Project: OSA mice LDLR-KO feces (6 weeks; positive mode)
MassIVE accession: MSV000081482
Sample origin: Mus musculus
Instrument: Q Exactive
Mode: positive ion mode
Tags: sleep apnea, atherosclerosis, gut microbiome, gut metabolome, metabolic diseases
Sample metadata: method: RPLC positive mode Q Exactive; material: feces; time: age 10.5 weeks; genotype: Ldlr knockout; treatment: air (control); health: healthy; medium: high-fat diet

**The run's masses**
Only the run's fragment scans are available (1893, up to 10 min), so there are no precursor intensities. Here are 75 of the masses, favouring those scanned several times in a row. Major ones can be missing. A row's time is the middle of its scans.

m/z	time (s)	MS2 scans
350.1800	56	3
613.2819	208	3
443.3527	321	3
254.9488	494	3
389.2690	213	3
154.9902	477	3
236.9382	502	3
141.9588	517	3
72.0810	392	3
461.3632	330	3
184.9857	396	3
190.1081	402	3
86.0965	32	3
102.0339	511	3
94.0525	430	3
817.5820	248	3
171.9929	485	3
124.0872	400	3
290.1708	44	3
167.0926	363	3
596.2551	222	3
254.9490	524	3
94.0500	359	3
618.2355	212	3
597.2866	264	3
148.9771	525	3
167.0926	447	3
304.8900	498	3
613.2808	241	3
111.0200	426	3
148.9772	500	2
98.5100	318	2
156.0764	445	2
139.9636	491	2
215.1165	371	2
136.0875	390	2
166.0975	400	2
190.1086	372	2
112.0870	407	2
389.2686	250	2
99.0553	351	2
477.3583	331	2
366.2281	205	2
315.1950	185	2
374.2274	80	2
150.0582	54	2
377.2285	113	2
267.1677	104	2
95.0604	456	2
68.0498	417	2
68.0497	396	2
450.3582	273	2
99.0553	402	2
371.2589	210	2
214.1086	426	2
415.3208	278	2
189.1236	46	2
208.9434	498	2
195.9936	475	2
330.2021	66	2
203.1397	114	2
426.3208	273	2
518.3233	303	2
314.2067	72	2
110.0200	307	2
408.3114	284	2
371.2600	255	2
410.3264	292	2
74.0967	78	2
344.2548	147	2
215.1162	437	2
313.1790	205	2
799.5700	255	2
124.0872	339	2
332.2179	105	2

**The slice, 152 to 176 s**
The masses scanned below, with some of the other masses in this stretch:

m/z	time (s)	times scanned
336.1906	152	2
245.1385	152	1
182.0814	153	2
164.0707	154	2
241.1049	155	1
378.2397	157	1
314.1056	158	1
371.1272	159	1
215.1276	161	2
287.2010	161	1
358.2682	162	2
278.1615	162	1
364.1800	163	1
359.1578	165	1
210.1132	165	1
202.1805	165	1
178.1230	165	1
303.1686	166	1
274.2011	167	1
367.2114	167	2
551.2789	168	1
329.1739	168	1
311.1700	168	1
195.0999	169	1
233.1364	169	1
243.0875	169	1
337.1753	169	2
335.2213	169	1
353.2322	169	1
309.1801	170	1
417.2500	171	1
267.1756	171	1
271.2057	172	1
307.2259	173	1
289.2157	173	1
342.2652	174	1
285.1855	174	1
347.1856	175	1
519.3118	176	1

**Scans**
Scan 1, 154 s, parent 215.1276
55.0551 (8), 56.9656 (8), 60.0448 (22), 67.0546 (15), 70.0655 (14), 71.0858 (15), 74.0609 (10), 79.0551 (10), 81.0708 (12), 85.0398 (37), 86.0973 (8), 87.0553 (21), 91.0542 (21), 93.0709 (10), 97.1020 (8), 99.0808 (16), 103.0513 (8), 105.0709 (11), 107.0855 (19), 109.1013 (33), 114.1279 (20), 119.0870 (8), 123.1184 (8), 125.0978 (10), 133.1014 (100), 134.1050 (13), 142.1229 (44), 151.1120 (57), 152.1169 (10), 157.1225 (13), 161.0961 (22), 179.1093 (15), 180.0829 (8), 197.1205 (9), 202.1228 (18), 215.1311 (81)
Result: Neutral losses: 3 H2O to 161.0961, CH2O2 + H2O to 151.1120. By mass alone: 109.1013 C8H13+, 107.0855 C8H11+, 97.1020 C7H13+, 93.0709 C7H9+, 86.0973 C5H12N+, 81.0708 C6H9+, 79.0551 C6H7+, 71.0858 C5H11+, 70.0655 C4H8N+, 67.0546 C5H7+, 55.0551 C4H7+. No formula scored well. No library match.

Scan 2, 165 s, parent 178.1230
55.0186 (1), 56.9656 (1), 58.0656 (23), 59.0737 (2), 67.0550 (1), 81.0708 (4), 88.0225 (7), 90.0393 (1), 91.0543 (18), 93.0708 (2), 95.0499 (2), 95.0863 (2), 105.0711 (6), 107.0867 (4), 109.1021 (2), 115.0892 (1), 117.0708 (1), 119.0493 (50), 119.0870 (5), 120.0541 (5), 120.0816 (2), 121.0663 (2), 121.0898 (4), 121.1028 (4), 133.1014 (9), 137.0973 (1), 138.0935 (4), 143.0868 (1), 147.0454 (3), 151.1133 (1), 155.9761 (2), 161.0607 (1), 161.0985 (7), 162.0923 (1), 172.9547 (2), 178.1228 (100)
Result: Ion formula C11H16NO+; adduct and structure open. (p = 1.00).
Structure candidates for C11H16NO [M]+, most likely first: (2-formylphenyl)methyl-trimethylazanium, C[N+](C)(C)Cc1ccccc1C=O, p=0.16 | trimethyl(phenacyl)azanium, C[N+](C)(C)CC(=O)c1ccccc1, p=0.09 | (3-formylphenyl)methyl-trimethylazanium, C[N+](C)(C)Cc1cccc(C=O)c1, p=0.06 | something else, p=0.69
Peaks: 178.1228: C11H16NO+ (precursor) | 133.1014: C10H13+ (CH3NO lost) | 120.0816: C8H10N+ (C3H6O lost) | 119.0493: C8H7O+ (C3H9N lost) | 107.0867: C8H11+ (C3H5NO lost) | 105.0711: C8H9+ (C3H7NO lost) | 95.0863: C7H11+ (C4H5NO lost) | 95.0499: C6H7O+ (C5H9N lost) | 93.0708: C7H9+ (C4H7NO lost) | 91.0543: C7H7+ (C4H9NO lost) | 81.0708: C6H9+ (C5H7NO lost) | 58.0656: C3H8N+ (C8H8O lost)

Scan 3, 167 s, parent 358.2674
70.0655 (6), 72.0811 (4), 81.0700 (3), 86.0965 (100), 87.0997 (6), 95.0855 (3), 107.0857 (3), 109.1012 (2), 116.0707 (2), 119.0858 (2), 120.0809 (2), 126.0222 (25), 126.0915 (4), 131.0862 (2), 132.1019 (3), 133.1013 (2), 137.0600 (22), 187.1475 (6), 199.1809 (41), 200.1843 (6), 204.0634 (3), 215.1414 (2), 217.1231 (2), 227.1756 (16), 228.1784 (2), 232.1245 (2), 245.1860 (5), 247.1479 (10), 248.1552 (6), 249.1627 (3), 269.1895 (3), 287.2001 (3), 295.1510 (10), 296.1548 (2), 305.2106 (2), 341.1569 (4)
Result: Ion formula probably C18H36N3O4+. A better scan would help confirm this. (p = 0.74).
Peaks: 245.1860: C12H25N2O3+ (C6H11NO lost) | 227.1756: C12H23N2O2+ (C6H13NO2 lost) | 199.1809: C11H23N2O+ (C7H13NO3 lost) | 187.1475: C14H19+ | 137.0600: C8H9O2+ | 86.0965: C5H12N+ | 70.0655: C4H8N+

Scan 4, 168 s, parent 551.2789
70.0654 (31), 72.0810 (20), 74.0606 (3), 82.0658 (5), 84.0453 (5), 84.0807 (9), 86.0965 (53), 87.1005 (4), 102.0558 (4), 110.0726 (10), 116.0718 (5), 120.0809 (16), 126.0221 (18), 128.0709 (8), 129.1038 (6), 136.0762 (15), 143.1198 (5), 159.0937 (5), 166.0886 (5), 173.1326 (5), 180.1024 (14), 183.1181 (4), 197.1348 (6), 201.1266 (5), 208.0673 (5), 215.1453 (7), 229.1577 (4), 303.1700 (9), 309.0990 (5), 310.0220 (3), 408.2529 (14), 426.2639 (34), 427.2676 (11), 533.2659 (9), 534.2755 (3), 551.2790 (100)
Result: By mass alone: 173.1326 C13H17+, 120.0809 C8H10N+, 116.0718 C5H10NO2+, 102.0558 C4H8NO2+, 86.0965 C5H12N+, 84.0807 C5H10N+, 84.0453 C4H6NO+, 82.0658 C5H8N+, 72.0810 C4H10N+, 70.0654 C4H8N+. Tentative formulas, best first: C28H43N2O7S+ 0.21. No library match.

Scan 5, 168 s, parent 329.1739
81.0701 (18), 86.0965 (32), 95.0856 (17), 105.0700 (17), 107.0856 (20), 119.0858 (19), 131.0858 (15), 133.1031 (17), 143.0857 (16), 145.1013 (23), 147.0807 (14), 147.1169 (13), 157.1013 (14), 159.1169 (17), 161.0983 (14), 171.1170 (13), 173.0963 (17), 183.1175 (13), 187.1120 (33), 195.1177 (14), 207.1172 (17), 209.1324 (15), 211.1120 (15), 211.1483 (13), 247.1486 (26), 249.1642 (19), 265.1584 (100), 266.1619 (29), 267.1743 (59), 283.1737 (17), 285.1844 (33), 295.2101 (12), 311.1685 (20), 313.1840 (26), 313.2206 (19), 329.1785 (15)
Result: Neutral losses: CO2 to 285.1844, CH2O2 + H2O to 265.1584, C6H10O4 to 183.1175. By mass alone: 171.1170 C13H15+, 159.1169 C12H15+, 157.1013 C12H13+, 147.1169 C11H15+, 145.1013 C11H13+, 143.0857 C11H11+, 131.0858 C10H11+, 119.0858 C9H11+, 107.0856 C8H11+, 105.0700 C8H9+, 95.0856 C7H11+, 86.0965 C5H12N+, 81.0701 C6H9+. No formula scored well. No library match.

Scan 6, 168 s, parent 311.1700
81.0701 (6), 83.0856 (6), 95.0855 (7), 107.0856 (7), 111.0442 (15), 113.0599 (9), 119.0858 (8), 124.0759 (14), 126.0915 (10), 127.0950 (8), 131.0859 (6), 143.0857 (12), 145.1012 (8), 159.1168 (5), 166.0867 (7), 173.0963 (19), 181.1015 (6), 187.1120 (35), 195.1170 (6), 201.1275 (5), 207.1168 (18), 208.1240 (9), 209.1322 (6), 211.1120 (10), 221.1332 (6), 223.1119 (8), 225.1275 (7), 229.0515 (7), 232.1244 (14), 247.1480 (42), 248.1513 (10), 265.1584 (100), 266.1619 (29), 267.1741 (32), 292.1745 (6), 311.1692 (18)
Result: Ion formula probably C14H23N4O4+. The call may need more than this one scan. Much of the strong signal is not assigned to this ion.

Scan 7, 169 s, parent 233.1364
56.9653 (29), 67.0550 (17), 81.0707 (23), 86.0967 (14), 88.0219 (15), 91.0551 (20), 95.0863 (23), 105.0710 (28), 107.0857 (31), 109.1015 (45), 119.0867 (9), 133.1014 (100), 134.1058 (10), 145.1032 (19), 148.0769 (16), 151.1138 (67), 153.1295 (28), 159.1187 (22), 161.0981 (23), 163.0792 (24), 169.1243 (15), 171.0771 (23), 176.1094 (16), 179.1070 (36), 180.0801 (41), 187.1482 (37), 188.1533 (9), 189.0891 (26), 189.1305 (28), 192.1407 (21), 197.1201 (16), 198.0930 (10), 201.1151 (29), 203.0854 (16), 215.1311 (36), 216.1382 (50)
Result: By mass alone: 133.1014 C10H13+, 119.0867 C9H11+, 109.1015 C8H13+, 107.0857 C8H11+, 105.0710 C8H9+, 95.0863 C7H11+, 91.0551 C7H7+, 86.0967 C5H12N+, 81.0707 C6H9+, 67.0550 C5H7+. No formula scored well. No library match.

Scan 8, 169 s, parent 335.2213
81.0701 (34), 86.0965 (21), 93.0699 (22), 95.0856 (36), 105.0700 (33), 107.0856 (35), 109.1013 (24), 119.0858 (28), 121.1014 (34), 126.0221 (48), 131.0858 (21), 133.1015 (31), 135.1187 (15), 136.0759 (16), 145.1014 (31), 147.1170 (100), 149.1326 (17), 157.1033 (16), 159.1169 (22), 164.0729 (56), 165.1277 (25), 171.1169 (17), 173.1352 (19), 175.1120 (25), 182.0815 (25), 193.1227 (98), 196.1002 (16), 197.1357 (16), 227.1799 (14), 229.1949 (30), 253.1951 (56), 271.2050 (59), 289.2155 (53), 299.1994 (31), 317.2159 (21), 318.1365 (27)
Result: Neutral losses: 2 H2O to 299.1994, CH2O2 to 289.2155, CH2O2 + H2O to 271.2050. By mass alone: 171.1169 C13H15+, 159.1169 C12H15+, 149.1326 C11H17+, 147.1170 C11H15+, 145.1014 C11H13+, 133.1015 C10H13+, 131.0858 C10H11+, 121.1014 C9H13+, 119.0858 C9H11+, 109.1013 C8H13+, 107.0856 C8H11+, 105.0700 C8H9+, 95.0856 C7H11+, 93.0699 C7H9+, 86.0965 C5H12N+, 81.0701 C6H9+. No formula scored well. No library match.

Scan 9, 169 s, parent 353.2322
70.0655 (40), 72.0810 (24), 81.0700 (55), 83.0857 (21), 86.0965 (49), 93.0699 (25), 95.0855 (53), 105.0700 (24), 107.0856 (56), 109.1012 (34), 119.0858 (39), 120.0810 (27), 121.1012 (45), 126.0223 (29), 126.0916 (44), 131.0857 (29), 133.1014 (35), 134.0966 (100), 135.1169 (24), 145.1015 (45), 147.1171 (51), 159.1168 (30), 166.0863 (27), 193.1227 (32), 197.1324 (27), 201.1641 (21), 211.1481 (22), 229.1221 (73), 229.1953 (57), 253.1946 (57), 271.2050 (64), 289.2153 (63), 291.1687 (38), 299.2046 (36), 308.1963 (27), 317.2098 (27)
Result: Neutral losses: 2 H2O to 317.2098, CH2O2 + H2O to 289.2153. By mass alone: 159.1168 C12H15+, 147.1171 C11H15+, 145.1015 C11H13+, 135.1169 C10H15+, 134.0966 C9H12N+, 133.1014 C10H13+, 131.0857 C10H11+, 121.1012 C9H13+, 120.0810 C8H10N+, 119.0858 C9H11+, 109.1012 C8H13+, 107.0856 C8H11+, 105.0700 C8H9+, 95.0855 C7H11+, 93.0699 C7H9+, 86.0965 C5H12N+, 83.0857 C6H11+, 81.0700 C6H9+, 72.0810 C4H10N+, 70.0655 C4H8N+. No formula scored well. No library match.

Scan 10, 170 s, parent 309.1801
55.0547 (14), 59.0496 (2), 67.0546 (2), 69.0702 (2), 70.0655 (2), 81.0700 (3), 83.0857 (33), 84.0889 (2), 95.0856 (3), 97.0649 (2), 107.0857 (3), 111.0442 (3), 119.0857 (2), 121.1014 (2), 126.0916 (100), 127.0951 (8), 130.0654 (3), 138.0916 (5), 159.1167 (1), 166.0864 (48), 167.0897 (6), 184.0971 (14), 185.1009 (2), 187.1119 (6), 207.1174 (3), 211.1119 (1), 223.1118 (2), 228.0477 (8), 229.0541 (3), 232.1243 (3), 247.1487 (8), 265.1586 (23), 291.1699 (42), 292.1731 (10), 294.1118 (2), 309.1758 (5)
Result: Neutral losses: H2O to 291.1699. Tentative formulas, best first: C16H25N2O4+ 0.87. Top candidate: [M+H]+ of C16H24N2O4. Assuming C16H25N2O4+: assigned product ions: 291.1699 C16H23N2O3+, 187.1119 C13H15O+, 184.0971 C9H14NO3+, 166.0864 C9H12NO2+, 138.0916 C8H12NO+, 126.0916 C7H12NO+, 83.0857 C6H11+, 55.0547 C4H7+. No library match.

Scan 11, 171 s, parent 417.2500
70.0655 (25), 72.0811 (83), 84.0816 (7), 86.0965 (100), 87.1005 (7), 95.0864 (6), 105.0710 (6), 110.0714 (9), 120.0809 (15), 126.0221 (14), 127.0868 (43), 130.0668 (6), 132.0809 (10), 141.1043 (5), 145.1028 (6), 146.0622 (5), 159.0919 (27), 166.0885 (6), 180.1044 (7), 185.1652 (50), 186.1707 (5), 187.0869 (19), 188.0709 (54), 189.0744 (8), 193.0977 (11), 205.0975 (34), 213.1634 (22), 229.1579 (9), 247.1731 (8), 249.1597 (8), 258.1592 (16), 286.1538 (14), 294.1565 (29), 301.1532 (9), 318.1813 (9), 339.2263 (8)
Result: Tentatively CC(C)CC(NC(=O)C(N)C(C)C)C(=O)NC(Cc1c[nH]c2ccccc12)C(=O)O or a related isomer (C22H32N4O4, [M+H]+). (p = 0.52). Likely class: Polypeptides.
Structure candidates for C22H32N4O4 [M+H]+, most likely first: CC(C)CC(NC(=O)C(N)C(C)C)C(=O)NC(Cc1c[nH]c2ccccc12)C(=O)O, p=0.14 | CCC(C)C(NC(=O)C(N)C(C)C)C(=O)NC(Cc1c[nH]c2ccccc12)C(=O)O, p=0.05 | something else, p=0.81
Peaks: 339.2263: C18H31N2O4+ (C4H2N2 lost) | 318.1813: C17H24N3O3+ (C5H9NO lost) | 301.1532: C17H21N2O3+ (C5H12N2O lost) | 294.1565: C15H22N2O4+• | 286.1538: C16H20N3O2+ (C6H13NO2 lost) | 258.1592: C15H20N3O+ (C7H13NO3 lost) | 249.1597: C14H21N2O2+ (C8H12N2O2 lost) | 229.1579: C16H21O+ (C6H12N4O3 lost) | 213.1634: C16H21+ | 205.0975: C11H13N2O2+ | 193.0977: C10H13N2O2+ | 188.0709: C11H10NO2+ | 187.0869: C11H11N2O+ | 185.1652: C10H21N2O+ | 159.0919: C10H11N2+ | 132.0809: C9H10N+ | 127.0868: C6H11N2O+ | 120.0809: C8H10N+ | 110.0714: C5H8N3+ | 105.0710: C8H9+ | 95.0864: C7H11+ | 86.0965: C5H12N+ | 84.0816: C5H10N+ | 72.0811: C4H10N+ | 70.0655: C4H8N+

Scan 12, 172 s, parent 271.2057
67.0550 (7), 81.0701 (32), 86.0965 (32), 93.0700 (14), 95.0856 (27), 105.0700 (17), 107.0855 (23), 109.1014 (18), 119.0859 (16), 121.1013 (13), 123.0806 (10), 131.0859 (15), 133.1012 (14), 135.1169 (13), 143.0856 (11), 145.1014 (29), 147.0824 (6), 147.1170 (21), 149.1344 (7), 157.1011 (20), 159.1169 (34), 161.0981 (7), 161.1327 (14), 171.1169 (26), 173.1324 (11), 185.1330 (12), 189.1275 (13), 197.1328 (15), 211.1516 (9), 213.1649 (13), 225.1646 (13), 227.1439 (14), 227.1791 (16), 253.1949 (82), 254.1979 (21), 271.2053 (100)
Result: The ion is best explained as C19H27O+.
Peaks: 271.2053: C19H27O+ (precursor) | 253.1949: C19H25+ (H2O lost) | 227.1791: C17H23+ (C2H4O lost) | 227.1439: C16H19O+ (C3H8 lost) | 225.1646: C17H21+ (C2H6O lost) | 213.1649: C16H21+ (C3H6O lost) | 197.1328: C15H17+ (C4H10O lost) | 189.1275: C13H17O+ (C6H10 lost) | 185.1330: C14H17+ (C5H10O lost) | 173.1324: C13H17+ (C6H10O lost) | 171.1169: C13H15+ (C6H12O lost) | 161.1327: C12H17+ (C7H10O lost) | 159.1169: C12H15+ (C7H12O lost) | 157.1011: C12H13+ (C7H14O lost) | 147.1170: C11H15+ (C8H12O lost) | 145.1014: C11H13+ (C8H14O lost) | 143.0856: C11H11+ (C8H16O lost) | 135.1169: C10H15+ (C9H12O lost) | 133.1012: C10H13+ (C9H14O lost) | 131.0859: C10H11+ (C9H16O lost) | 123.0806: C8H11O+ (C11H16 lost) | 121.1013: C9H13+ (C10H14O lost) | 119.0859: C9H11+ (C10H16O lost) | 109.1014: C8H13+ (C11H14O lost) | 107.0855: C8H11+ (C11H16O lost) | 105.0700: C8H9+ (C11H18O lost) | 95.0856: C7H11+ (C12H16O lost) | 93.0700: C7H9+ (C12H18O lost) | 81.0701: C6H9+ (C13H18O lost) | 67.0550: C5H7+

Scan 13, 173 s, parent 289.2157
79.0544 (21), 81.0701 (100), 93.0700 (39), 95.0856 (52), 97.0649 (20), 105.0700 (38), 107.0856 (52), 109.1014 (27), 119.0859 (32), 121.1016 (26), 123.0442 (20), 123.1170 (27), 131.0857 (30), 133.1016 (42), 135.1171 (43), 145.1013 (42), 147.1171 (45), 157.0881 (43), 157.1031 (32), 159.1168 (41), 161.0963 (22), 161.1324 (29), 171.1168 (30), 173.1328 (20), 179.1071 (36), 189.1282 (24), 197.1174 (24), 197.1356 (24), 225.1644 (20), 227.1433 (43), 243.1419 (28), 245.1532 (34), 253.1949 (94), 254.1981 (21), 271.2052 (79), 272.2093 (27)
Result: C19H28O2, [M+H]+: Dehydroepiandrosterone or an isomer (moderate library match). CC12CCC3C(CC=C4CC(O)CCC43C)C1CCC2=O The spectrum does not separate it from androstanedione (CC12CCC3C(CCC4CC(=O)CCC43C)C1CCC2=O). Belongs to Lipids and lipid-like molecules / Steroids and steroid derivatives.
Peaks: 271.2052: C19H27O+ (H2O lost) | 253.1949: C19H25+ (2 H2O lost) | 225.1644: C17H21+ | 173.1328: C13H17+ (C6H12O2 lost) | 171.1168: C13H15+ (C6H14O2 lost) | 161.1324: C12H17+ (C7H12O2 lost) | 159.1168: C12H15+ (C7H14O2 lost) | 147.1171: C11H15+ (C8H14O2 lost) | 145.1013: C11H13+ (C8H16O2 lost) | 135.1171: C10H15+ (C9H14O2 lost) | 133.1016: C10H13+ (C9H16O2 lost) | 131.0857: C10H11+ (C9H18O2 lost) | 121.1016: C9H13+ (C10H16O2 lost) | 119.0859: C9H11+ (C10H18O2 lost) | 109.1014: C8H13+ (C11H16O2 lost) | 107.0856: C8H11+ (C11H18O2 lost) | 105.0700: C8H9+ (C11H20O2 lost) | 97.0649: C6H9O+ (C13H20O lost) | 95.0856: C7H11+ (C12H18O2 lost) | 93.0700: C7H9+ (C12H20O2 lost) | 81.0701: C6H9+ | 79.0544: C6H7+

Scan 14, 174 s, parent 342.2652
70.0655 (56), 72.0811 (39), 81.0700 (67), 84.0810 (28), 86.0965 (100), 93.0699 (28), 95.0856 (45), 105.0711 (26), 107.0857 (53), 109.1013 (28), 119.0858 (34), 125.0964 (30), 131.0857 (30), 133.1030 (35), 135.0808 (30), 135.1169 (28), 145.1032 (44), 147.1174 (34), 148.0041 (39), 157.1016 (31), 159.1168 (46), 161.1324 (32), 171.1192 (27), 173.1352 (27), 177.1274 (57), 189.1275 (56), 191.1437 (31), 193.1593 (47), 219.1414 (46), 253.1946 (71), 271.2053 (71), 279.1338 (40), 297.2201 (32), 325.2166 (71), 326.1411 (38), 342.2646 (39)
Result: Tentative formulas, best first: C19H36NO4+ 0.62. Top candidate: [M+H]+ of C19H35NO4. Assuming C19H36NO4+: peaks explained: 271.2053 C19H27O+, 253.1946 C19H25+, 193.1593 C13H21O+, 177.1274 C12H17O+, 161.1324 C12H17+, 159.1168 C12H15+, 157.1016 C12H13+, 147.1174 C11H15+, 135.1169 C10H15+, 135.0808 C9H11O+, 131.0857 C10H11+, 125.0964 C8H13O+, 119.0858 C9H11+, 109.1013 C8H13+, 107.0857 C8H11+, 105.0711 C8H9+, 95.0856 C7H11+, 93.0699 C7H9+, 86.0965 C5H12N+, 84.0810 C5H10N+, 81.0700 C6H9+, 72.0811 C4H10N+, 70.0655 C4H8N+. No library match.

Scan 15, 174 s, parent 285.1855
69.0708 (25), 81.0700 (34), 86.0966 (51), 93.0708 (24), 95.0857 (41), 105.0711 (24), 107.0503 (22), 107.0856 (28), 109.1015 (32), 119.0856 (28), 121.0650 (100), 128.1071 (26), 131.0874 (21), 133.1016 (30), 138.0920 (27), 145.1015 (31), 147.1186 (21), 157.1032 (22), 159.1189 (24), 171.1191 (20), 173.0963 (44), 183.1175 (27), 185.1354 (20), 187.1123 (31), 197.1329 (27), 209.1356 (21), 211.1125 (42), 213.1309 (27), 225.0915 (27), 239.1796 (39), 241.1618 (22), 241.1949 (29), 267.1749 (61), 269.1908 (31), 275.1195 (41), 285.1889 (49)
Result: Neutral losses: H2O to 267.1749, CO2 to 241.1949, CH2O2 to 239.1796. By mass alone: 145.1015 C11H13+, 133.1016 C10H13+, 119.0856 C9H11+, 109.1015 C8H13+, 107.0856 C8H11+, 107.0503 C7H7O+, 105.0711 C8H9+, 95.0857 C7H11+, 93.0708 C7H9+, 86.0966 C5H12N+, 81.0700 C6H9+, 69.0708 C5H9+. No formula scored well. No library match.

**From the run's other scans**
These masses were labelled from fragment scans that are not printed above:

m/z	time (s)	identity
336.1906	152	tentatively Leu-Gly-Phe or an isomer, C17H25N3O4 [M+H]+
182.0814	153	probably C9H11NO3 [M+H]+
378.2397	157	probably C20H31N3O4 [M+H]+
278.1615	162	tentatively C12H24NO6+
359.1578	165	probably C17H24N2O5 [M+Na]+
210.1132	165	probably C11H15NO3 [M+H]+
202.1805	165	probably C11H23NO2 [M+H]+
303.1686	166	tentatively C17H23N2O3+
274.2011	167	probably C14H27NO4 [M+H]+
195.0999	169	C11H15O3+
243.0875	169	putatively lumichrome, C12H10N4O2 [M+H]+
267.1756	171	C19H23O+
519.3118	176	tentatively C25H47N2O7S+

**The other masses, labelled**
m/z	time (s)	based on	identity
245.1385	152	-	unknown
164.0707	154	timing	probably [M+H-H2O]+ of the molecule that gives 182.0814 (C9H11NO3)
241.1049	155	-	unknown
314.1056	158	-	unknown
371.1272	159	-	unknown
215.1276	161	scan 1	unknown
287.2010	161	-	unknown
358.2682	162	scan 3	tentatively C18H36N3O4+
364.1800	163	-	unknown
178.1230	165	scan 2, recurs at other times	C11H16NO+ (perhaps background, or a peak's tail)
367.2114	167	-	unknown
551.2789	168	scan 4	unknown
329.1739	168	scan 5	unknown
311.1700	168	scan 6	tentatively C14H23N4O4+ (the spectrum may be mixed)
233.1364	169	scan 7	unknown
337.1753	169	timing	probably [M+H]+ of the molecule that gives 359.1578 (C17H24N2O5)
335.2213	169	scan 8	unknown
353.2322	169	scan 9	unknown
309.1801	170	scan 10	unknown
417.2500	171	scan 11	tentatively CC(C)CC(NC(=O)C(N)C(C)C)C(=O)NC(Cc1c[nH]c2ccccc12)C(=O)O or an isomer, C22H32N4O4 [M+H]+
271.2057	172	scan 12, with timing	probably [M+H-H2O]+ of the molecule that gives 289.2157 (tentatively Dehydroepiandrosterone or an isomer)
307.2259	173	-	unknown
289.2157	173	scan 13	tentatively Dehydroepiandrosterone or an isomer, C19H28O2 [M+H]+
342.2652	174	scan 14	unknown
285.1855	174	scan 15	unknown
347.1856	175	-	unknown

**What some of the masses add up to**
- At 153 s, 2 masses probably come from one molecule, C9H11NO3: 182.0814 [M+H]+ and 164.0707 [M+H-H2O]+.
- At 165 s, 2 masses probably come from one molecule, C17H24N2O5: 359.1578 [M+Na]+ and 337.1753 [M+H]+.
- At 173 s, 2 masses probably come from one molecule, tentatively Dehydroepiandrosterone or an isomer (C19H28O2): 289.2157 [M+H]+ and 271.2057 [M+H-H2O]+.